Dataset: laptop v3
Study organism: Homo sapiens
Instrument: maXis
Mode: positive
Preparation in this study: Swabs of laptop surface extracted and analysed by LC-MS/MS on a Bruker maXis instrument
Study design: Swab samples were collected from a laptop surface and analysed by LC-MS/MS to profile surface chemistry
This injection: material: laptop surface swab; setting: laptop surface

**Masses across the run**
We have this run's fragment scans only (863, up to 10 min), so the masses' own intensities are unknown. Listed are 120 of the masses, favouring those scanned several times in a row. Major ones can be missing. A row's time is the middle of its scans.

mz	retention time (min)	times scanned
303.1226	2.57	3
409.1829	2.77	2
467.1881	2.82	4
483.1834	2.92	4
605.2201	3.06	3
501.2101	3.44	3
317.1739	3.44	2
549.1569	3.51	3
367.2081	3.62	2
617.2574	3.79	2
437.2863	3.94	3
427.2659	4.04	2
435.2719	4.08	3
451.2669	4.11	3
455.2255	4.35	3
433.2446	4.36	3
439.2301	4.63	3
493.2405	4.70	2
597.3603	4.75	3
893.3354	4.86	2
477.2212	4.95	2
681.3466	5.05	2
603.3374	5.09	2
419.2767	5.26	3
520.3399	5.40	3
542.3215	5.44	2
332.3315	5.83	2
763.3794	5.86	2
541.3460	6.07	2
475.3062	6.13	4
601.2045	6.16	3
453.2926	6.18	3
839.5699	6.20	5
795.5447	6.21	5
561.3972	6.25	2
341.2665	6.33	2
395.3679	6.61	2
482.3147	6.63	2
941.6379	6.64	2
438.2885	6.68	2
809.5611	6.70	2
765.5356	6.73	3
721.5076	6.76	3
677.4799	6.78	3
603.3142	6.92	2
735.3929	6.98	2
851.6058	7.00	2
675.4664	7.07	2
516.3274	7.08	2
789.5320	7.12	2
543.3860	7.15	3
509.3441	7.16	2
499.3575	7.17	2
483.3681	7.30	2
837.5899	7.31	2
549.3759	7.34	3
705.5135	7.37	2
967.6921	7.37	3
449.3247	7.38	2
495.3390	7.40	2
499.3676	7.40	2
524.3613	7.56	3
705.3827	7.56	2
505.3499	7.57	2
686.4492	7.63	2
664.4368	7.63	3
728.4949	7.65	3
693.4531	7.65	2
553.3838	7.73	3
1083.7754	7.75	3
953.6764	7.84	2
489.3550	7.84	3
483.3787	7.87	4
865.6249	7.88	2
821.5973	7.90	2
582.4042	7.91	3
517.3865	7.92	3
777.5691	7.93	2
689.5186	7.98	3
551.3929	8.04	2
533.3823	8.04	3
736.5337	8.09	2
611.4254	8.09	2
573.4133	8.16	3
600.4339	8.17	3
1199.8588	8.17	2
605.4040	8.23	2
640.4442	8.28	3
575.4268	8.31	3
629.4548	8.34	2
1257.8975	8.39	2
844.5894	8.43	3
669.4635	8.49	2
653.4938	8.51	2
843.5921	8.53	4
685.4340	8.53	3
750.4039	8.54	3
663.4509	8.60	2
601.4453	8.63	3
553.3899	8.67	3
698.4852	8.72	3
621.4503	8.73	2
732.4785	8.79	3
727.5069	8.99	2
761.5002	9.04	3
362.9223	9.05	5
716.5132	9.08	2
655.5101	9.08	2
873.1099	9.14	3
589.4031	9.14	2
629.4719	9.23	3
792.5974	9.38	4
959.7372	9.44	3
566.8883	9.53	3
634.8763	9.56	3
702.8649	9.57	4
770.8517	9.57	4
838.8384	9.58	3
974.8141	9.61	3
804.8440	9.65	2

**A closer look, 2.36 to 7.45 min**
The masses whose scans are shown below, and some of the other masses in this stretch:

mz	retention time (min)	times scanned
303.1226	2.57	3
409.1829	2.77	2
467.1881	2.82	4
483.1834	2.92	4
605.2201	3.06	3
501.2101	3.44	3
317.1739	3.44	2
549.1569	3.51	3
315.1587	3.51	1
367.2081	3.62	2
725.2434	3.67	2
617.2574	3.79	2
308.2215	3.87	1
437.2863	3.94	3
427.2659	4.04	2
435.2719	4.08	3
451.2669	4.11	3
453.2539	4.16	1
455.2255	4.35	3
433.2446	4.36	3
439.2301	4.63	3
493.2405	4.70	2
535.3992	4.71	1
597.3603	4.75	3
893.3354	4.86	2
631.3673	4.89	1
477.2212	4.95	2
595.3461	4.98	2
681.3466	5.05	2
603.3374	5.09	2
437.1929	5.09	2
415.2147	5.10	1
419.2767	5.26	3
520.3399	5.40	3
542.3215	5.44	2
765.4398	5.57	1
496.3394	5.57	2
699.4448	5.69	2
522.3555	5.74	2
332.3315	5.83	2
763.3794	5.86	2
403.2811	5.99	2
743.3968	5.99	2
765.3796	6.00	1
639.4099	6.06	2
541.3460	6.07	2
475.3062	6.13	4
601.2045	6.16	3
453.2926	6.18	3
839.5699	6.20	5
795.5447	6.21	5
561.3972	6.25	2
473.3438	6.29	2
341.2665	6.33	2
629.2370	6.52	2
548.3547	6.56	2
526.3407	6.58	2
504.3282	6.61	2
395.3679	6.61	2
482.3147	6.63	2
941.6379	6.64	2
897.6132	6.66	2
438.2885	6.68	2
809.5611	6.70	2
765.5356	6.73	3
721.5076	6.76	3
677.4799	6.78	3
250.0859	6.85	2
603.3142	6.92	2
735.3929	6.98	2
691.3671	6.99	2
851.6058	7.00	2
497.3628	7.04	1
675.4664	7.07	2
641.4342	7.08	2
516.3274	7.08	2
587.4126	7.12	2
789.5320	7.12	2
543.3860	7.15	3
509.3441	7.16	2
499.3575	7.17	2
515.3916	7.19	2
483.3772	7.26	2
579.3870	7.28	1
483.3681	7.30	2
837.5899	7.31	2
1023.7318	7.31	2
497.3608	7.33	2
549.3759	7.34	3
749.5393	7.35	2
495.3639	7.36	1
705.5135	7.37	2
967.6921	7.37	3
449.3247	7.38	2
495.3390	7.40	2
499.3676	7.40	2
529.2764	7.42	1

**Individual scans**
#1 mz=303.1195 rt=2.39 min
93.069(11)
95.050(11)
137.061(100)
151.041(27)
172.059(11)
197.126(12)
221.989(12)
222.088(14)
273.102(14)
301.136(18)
Small ions: 95.050 C6H7O+, 93.069 C7H9+. No confident formula. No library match.

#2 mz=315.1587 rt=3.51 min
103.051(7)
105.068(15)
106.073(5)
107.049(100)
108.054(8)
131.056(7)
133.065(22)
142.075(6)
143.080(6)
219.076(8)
Likely formula C19H22O4 ([M+H]+, ion C19H23O4+).
Structure candidates for C19H22O4 [M+H]+, most likely first: 0.14 Platyphyllonol, O=C(CCc1ccc(O)cc1)CC(O)CCc1ccc(O)cc1 | 0.86 not listed
Annotated peaks: 107.049 C7H7O+ | 133.065 C9H9O+

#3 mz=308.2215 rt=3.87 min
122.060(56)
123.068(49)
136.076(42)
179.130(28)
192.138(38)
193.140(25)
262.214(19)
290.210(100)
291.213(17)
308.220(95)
Likely formula C18H29NO3 ([M+H]+, ion C18H30NO3+).
Annotated peaks: 122.060 C7H8NO+ | 123.068 C7H9NO+• | 136.076 C8H10NO+ | 179.130 C11H17NO+• | 192.138 C12H18NO+ | 290.210 C18H28NO2+ | 308.220 C18H30NO3+ (precursor)

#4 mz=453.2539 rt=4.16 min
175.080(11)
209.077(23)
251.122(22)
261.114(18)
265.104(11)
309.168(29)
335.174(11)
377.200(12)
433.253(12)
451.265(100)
No confident formula. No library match.

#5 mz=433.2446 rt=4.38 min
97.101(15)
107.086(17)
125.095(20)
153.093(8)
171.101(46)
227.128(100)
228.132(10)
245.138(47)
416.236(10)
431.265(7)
Ion formula probably C21H37O9+.
Annotated peaks: 97.101 C7H13+ | 107.086 C8H11+ | 125.095 C8H13O+ | 171.101 C9H15O3+ | 227.128 C12H19O4+ | 245.138 C12H21O5+

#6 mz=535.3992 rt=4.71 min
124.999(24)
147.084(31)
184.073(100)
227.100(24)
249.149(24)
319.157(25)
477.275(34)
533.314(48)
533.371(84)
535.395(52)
No confident formula. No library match.

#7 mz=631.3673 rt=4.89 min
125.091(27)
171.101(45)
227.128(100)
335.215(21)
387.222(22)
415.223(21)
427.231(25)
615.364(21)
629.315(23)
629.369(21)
No confident formula. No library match.

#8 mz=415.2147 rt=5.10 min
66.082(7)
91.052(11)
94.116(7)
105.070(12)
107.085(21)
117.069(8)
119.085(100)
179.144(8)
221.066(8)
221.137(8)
Small ions: 119.085 C9H11+, 117.069 C9H9+, 107.085 C8H11+, 105.070 C8H9+. No confident formula. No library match.

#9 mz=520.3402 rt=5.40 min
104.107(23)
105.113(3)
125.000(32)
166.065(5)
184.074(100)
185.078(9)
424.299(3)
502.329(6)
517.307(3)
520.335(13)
lysophosphatidylcholine; LPC 18:2; C26H50NO7P; [M+H]+. Double-bond position and branching are not determined.
Annotated peaks: 104.107 C5H14NO+ | 125.000 C2H6O4P+ | 166.065 C12H8N+ | 184.074 C5H15NO4P+ | 502.329 C26H49NO6P+ | 520.335 C26H51NO7P+ (precursor)

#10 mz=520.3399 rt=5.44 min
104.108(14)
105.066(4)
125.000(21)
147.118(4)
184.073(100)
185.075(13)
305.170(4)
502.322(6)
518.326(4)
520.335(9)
Level 3: LPC 18:2 | C26H50NO7P | [M+H]+.
Annotated peaks: 125.000 C2H6O4P+ | 147.118 C11H15+ | 184.073 C5H15NO4P+ | 520.335 C26H51NO7P+ (precursor)

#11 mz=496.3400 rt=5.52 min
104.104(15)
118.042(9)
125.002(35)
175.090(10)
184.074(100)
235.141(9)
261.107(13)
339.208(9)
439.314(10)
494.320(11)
The ion is C24H51NO7P+.
Annotated peaks: 184.074 C5H15NO4P+

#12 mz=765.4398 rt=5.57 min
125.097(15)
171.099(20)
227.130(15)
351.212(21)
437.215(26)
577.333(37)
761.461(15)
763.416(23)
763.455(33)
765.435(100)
Small ions: 125.097 C8H13O+. No confident formula. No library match.

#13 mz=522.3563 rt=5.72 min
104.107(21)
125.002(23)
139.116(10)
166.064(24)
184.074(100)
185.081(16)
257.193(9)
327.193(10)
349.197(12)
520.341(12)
Lipid: LPC 18:1 (C26H52NO7P, [M+H]+). The chain is known only by its carbons and double bonds.
Annotated peaks: 104.107 C5H14NO+ | 166.064 C12H8N+ | 184.074 C5H15NO4P+ | 185.081 C9H13O4+ | 327.193 C14H32O6P+

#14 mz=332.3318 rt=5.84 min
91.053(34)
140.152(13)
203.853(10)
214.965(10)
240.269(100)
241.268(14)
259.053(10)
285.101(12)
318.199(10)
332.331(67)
Tentatively Benzyl-dimethyl-tetradecylammonium, CCCCCCCCCCCCCC[N+](C)(C)Cc1ccccc1 or a related isomer (C23H42N, [M]+). Class: Benzene and substituted derivatives.
Annotated peaks: 91.053 C7H7+ | 240.269 C16H34N+ | 332.331 C23H42N+ (precursor)

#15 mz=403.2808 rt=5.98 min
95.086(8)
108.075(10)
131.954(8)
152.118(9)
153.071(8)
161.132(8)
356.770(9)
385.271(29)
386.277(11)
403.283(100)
Mass differences fit H2O to 385.271. Small ions: 161.132 C12H17+, 95.086 C7H11+. No confident formula. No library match.

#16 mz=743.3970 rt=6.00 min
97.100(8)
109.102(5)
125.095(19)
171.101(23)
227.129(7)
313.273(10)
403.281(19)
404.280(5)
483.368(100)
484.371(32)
A weak lead: PI 25:1;O2, C34H63O15P, [M+H]+.
Annotated peaks: 97.100 C7H13+ | 109.102 C8H13+ | 125.095 C8H13O+ | 171.101 C9H15O3+ | 227.129 C12H19O4+ | 313.273 C19H37O3+ | 483.368 C28H51O6+

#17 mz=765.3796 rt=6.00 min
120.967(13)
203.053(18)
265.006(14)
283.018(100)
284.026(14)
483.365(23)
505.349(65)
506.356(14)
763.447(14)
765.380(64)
Comes out with scan 16, and the two masses fit one molecule, C34H63O15P, as [M+H]+ there and [M+Na]+ here. Probably PI 25:1;O2, C34H63O15P, as [M+Na]+.
Annotated peaks: 203.053 C6H12NaO6+ | 283.018 C6H13NaO9P+ | 765.380 C34H63NaO15P+ (precursor)

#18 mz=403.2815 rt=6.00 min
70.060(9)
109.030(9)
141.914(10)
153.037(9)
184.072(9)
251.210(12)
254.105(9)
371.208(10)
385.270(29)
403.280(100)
Mass differences fit H2O to 385.270. No confident formula. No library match.

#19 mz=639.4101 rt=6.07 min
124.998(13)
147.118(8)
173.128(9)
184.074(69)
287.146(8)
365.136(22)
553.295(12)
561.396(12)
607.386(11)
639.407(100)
Mass differences fit CH4O to 607.386. Small ions: 147.118 C11H15+. No confident formula. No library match.

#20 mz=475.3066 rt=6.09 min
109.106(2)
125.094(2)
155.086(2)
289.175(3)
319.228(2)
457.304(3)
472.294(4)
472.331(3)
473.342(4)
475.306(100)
Ion formula probably C28H43O6+. A better scan would help confirm this.

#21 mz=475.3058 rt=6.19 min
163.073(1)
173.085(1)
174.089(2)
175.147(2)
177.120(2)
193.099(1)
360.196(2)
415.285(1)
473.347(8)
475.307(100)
Ion formula probably C28H43O6+. A better scan would help confirm this.

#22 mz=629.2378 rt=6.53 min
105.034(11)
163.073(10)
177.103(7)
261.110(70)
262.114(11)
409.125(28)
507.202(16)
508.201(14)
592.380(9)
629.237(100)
No confident formula. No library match.

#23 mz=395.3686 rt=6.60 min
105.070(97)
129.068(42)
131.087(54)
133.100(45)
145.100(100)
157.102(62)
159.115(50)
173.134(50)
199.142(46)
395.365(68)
Small ions: 105.070 C8H9+. No confident formula. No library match.

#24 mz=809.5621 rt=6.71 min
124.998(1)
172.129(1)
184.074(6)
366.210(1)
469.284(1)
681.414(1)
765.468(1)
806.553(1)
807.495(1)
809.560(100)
No confident formula. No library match.

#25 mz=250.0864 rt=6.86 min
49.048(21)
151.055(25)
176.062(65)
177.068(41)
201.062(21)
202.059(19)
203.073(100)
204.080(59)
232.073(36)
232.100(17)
Likely formula C16H11NO2 ([M+H]+, ion C16H12NO2+). Some main peaks are unassigned, so the spectrum may be mixed.

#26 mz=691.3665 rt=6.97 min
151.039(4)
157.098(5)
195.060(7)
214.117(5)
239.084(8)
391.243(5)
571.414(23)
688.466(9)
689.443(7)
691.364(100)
No confident formula. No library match.

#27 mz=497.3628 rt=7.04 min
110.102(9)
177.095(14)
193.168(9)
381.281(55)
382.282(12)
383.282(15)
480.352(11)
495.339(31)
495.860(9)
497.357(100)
No confident formula. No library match.

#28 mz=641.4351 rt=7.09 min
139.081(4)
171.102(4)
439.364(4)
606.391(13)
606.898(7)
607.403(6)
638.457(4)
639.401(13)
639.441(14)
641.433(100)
Small ions: 171.102 C9H15O3+. No confident formula. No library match.

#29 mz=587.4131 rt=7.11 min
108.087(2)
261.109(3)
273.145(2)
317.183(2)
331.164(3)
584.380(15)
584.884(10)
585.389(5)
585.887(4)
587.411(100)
No confident formula. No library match.

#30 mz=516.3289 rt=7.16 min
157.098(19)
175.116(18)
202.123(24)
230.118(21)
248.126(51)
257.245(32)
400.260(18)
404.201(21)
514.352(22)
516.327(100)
Ion formula probably C28H47NNaO6+. A better scan would help confirm this.

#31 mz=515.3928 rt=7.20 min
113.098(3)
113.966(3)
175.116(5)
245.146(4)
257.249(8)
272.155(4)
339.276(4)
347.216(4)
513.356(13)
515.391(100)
No confident formula. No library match.

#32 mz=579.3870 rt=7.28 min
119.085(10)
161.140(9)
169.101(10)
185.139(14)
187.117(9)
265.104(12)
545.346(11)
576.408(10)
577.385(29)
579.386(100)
Small ions: 169.101 C13H13+, 161.140 C6H17N4O+, 119.085 C9H11+. No confident formula. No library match.

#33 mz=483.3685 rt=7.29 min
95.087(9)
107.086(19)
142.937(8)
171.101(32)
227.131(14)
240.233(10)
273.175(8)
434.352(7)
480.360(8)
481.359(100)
Small ions: 107.086 C8H11+. No confident formula. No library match.

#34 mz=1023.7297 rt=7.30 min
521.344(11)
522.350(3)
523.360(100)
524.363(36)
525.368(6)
Ion formula probably C56H104NaO14+. Some main peaks are unassigned, so the spectrum may be mixed.

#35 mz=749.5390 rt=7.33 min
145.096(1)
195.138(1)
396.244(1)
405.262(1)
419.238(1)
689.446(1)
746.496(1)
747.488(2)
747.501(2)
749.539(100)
Small ions: 145.096 C6H13N2O2+. No confident formula. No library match.

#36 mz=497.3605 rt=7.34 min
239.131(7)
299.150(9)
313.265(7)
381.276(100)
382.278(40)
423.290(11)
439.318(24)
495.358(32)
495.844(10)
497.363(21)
Ion formula probably C30H50NaO4+.
Annotated peaks: 381.276 C24H38NaO2+ | 497.363 C30H50NaO4+ (precursor)

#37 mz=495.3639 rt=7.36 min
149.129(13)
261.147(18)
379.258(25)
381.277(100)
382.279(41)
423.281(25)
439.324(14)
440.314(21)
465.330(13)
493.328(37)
No confident formula. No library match.

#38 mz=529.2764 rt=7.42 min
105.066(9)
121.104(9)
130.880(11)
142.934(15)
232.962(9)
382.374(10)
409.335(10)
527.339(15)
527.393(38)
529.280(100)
Small ions: 105.066 C3H9N2O2+. No confident formula. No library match.

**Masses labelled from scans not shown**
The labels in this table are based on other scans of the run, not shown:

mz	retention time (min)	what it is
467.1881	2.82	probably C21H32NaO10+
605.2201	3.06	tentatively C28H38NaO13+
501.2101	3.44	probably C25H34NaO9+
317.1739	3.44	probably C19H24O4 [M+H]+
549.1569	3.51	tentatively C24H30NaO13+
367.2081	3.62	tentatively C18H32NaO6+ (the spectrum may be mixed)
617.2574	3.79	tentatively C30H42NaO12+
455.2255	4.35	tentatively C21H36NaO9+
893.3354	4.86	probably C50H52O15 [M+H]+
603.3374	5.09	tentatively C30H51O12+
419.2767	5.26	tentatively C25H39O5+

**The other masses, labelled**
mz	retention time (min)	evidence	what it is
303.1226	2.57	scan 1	no label
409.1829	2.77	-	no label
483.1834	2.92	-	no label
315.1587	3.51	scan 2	probably C19H22O4 [M+H]+
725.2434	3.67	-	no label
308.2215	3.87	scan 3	probably C18H29NO3 [M+H]+
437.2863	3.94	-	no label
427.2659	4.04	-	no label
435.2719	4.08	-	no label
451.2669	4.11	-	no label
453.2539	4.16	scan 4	no label
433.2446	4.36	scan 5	tentatively C21H37O9+
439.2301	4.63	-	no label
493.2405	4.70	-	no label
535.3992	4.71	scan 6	no label
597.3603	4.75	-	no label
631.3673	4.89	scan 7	no label
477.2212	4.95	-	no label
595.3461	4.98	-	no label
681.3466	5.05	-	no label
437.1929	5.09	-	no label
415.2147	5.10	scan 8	no label
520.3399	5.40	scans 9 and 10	LPC 18:2, C26H50NO7P [M+H]+
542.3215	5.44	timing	probably [M+Na]+ of the molecule that gives 520.3399 (LPC 18:2)
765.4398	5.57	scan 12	no label
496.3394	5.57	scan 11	C24H51NO7P+
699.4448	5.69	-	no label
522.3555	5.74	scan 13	LPC 18:1, C26H52NO7P [M+H]+
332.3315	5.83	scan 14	tentatively Benzyl-dimethyl-tetradecylammonium or an isomer, C23H42N [M]+, usually a lab contaminant
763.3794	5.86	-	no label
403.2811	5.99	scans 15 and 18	no label
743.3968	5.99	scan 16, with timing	probably [M+H]+ of the molecule that gives 765.3796 (likely PI 25:1;O2)
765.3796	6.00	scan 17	likely PI 25:1;O2, C34H63O15P [M+Na]+
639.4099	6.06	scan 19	no label
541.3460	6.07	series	likely an ethoxylated polymer, one of a series with steps of C2H4O
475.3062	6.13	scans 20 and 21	tentatively C28H43O6+, in a PEG-type series, so probably a contaminant
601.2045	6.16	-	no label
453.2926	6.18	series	likely an ethoxylated polymer, one of a series with steps of C2H4O
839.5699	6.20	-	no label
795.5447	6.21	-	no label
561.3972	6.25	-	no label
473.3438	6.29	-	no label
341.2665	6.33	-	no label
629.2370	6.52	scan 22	no label
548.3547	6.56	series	likely an ethoxylated polymer, one of a series with steps of C2H4O
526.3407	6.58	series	likely an ethoxylated polymer, one of a series with steps of C2H4O
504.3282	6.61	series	likely an ethoxylated polymer, one of a series with steps of C2H4O
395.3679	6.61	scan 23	no label
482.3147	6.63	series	likely an ethoxylated polymer, one of a series with steps of C2H4O
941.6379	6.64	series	likely an ethoxylated polymer, one of a series with steps of C2H4O
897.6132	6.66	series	likely an ethoxylated polymer, one of a series with steps of C2H4O
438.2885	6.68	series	likely an ethoxylated polymer, one of a series with steps of C2H4O
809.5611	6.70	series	likely an ethoxylated polymer, one of a series with steps of C2H4O
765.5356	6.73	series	likely an ethoxylated polymer, one of a series with steps of C2H4O
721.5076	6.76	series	likely an ethoxylated polymer, one of a series with steps of C2H4O
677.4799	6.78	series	likely an ethoxylated polymer, one of a series with steps of C2H4O
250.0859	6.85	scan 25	probably C16H11NO2 [M+H]+ (the spectrum may be mixed)
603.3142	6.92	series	likely an ethoxylated polymer, one of a series with steps of C2H4O
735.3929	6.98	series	likely an ethoxylated polymer, one of a series with steps of C2H4O
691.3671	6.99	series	likely an ethoxylated polymer, one of a series with steps of C2H4O
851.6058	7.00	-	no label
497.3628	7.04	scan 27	no label
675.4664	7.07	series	likely an ethoxylated polymer, one of a series with steps of C2H4O
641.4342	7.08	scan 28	no label
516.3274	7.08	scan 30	tentatively C28H47NNaO6+
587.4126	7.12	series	likely an ethoxylated polymer, one of a series with steps of C2H4O
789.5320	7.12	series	likely an ethoxylated polymer, one of a series with steps of C2H4O
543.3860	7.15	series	likely an ethoxylated polymer, one of a series with steps of C2H4O
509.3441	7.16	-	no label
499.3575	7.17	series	likely an ethoxylated polymer, one of a series with steps of C2H4O
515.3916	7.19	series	likely an ethoxylated polymer, one of a series with steps of C2H4O
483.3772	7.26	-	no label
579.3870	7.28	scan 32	no label
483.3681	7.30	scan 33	no label
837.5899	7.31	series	likely an ethoxylated polymer, one of a series with steps of C2H4O
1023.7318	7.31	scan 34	tentatively C56H104NaO14+ (the spectrum may be mixed)
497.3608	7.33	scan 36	tentatively C30H50NaO4+
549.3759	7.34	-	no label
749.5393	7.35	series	likely an ethoxylated polymer, one of a series with steps of C2H4O
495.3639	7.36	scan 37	no label
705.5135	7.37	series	likely an ethoxylated polymer, one of a series with steps of C2H4O
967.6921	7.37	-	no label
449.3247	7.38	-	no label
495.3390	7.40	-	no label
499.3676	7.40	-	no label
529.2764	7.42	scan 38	no label

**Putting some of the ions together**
- At 5.40 min, 2 masses probably come from one molecule, LPC 18:2 (C26H50NO7P): 520.3399 [M+H]+ and 542.3215 [M+Na]+.
- At 6.00 min, 2 masses probably come from one molecule, likely PI 25:1;O2 (C34H63O15P): 765.3796 [M+Na]+ and 743.3968 [M+H]+.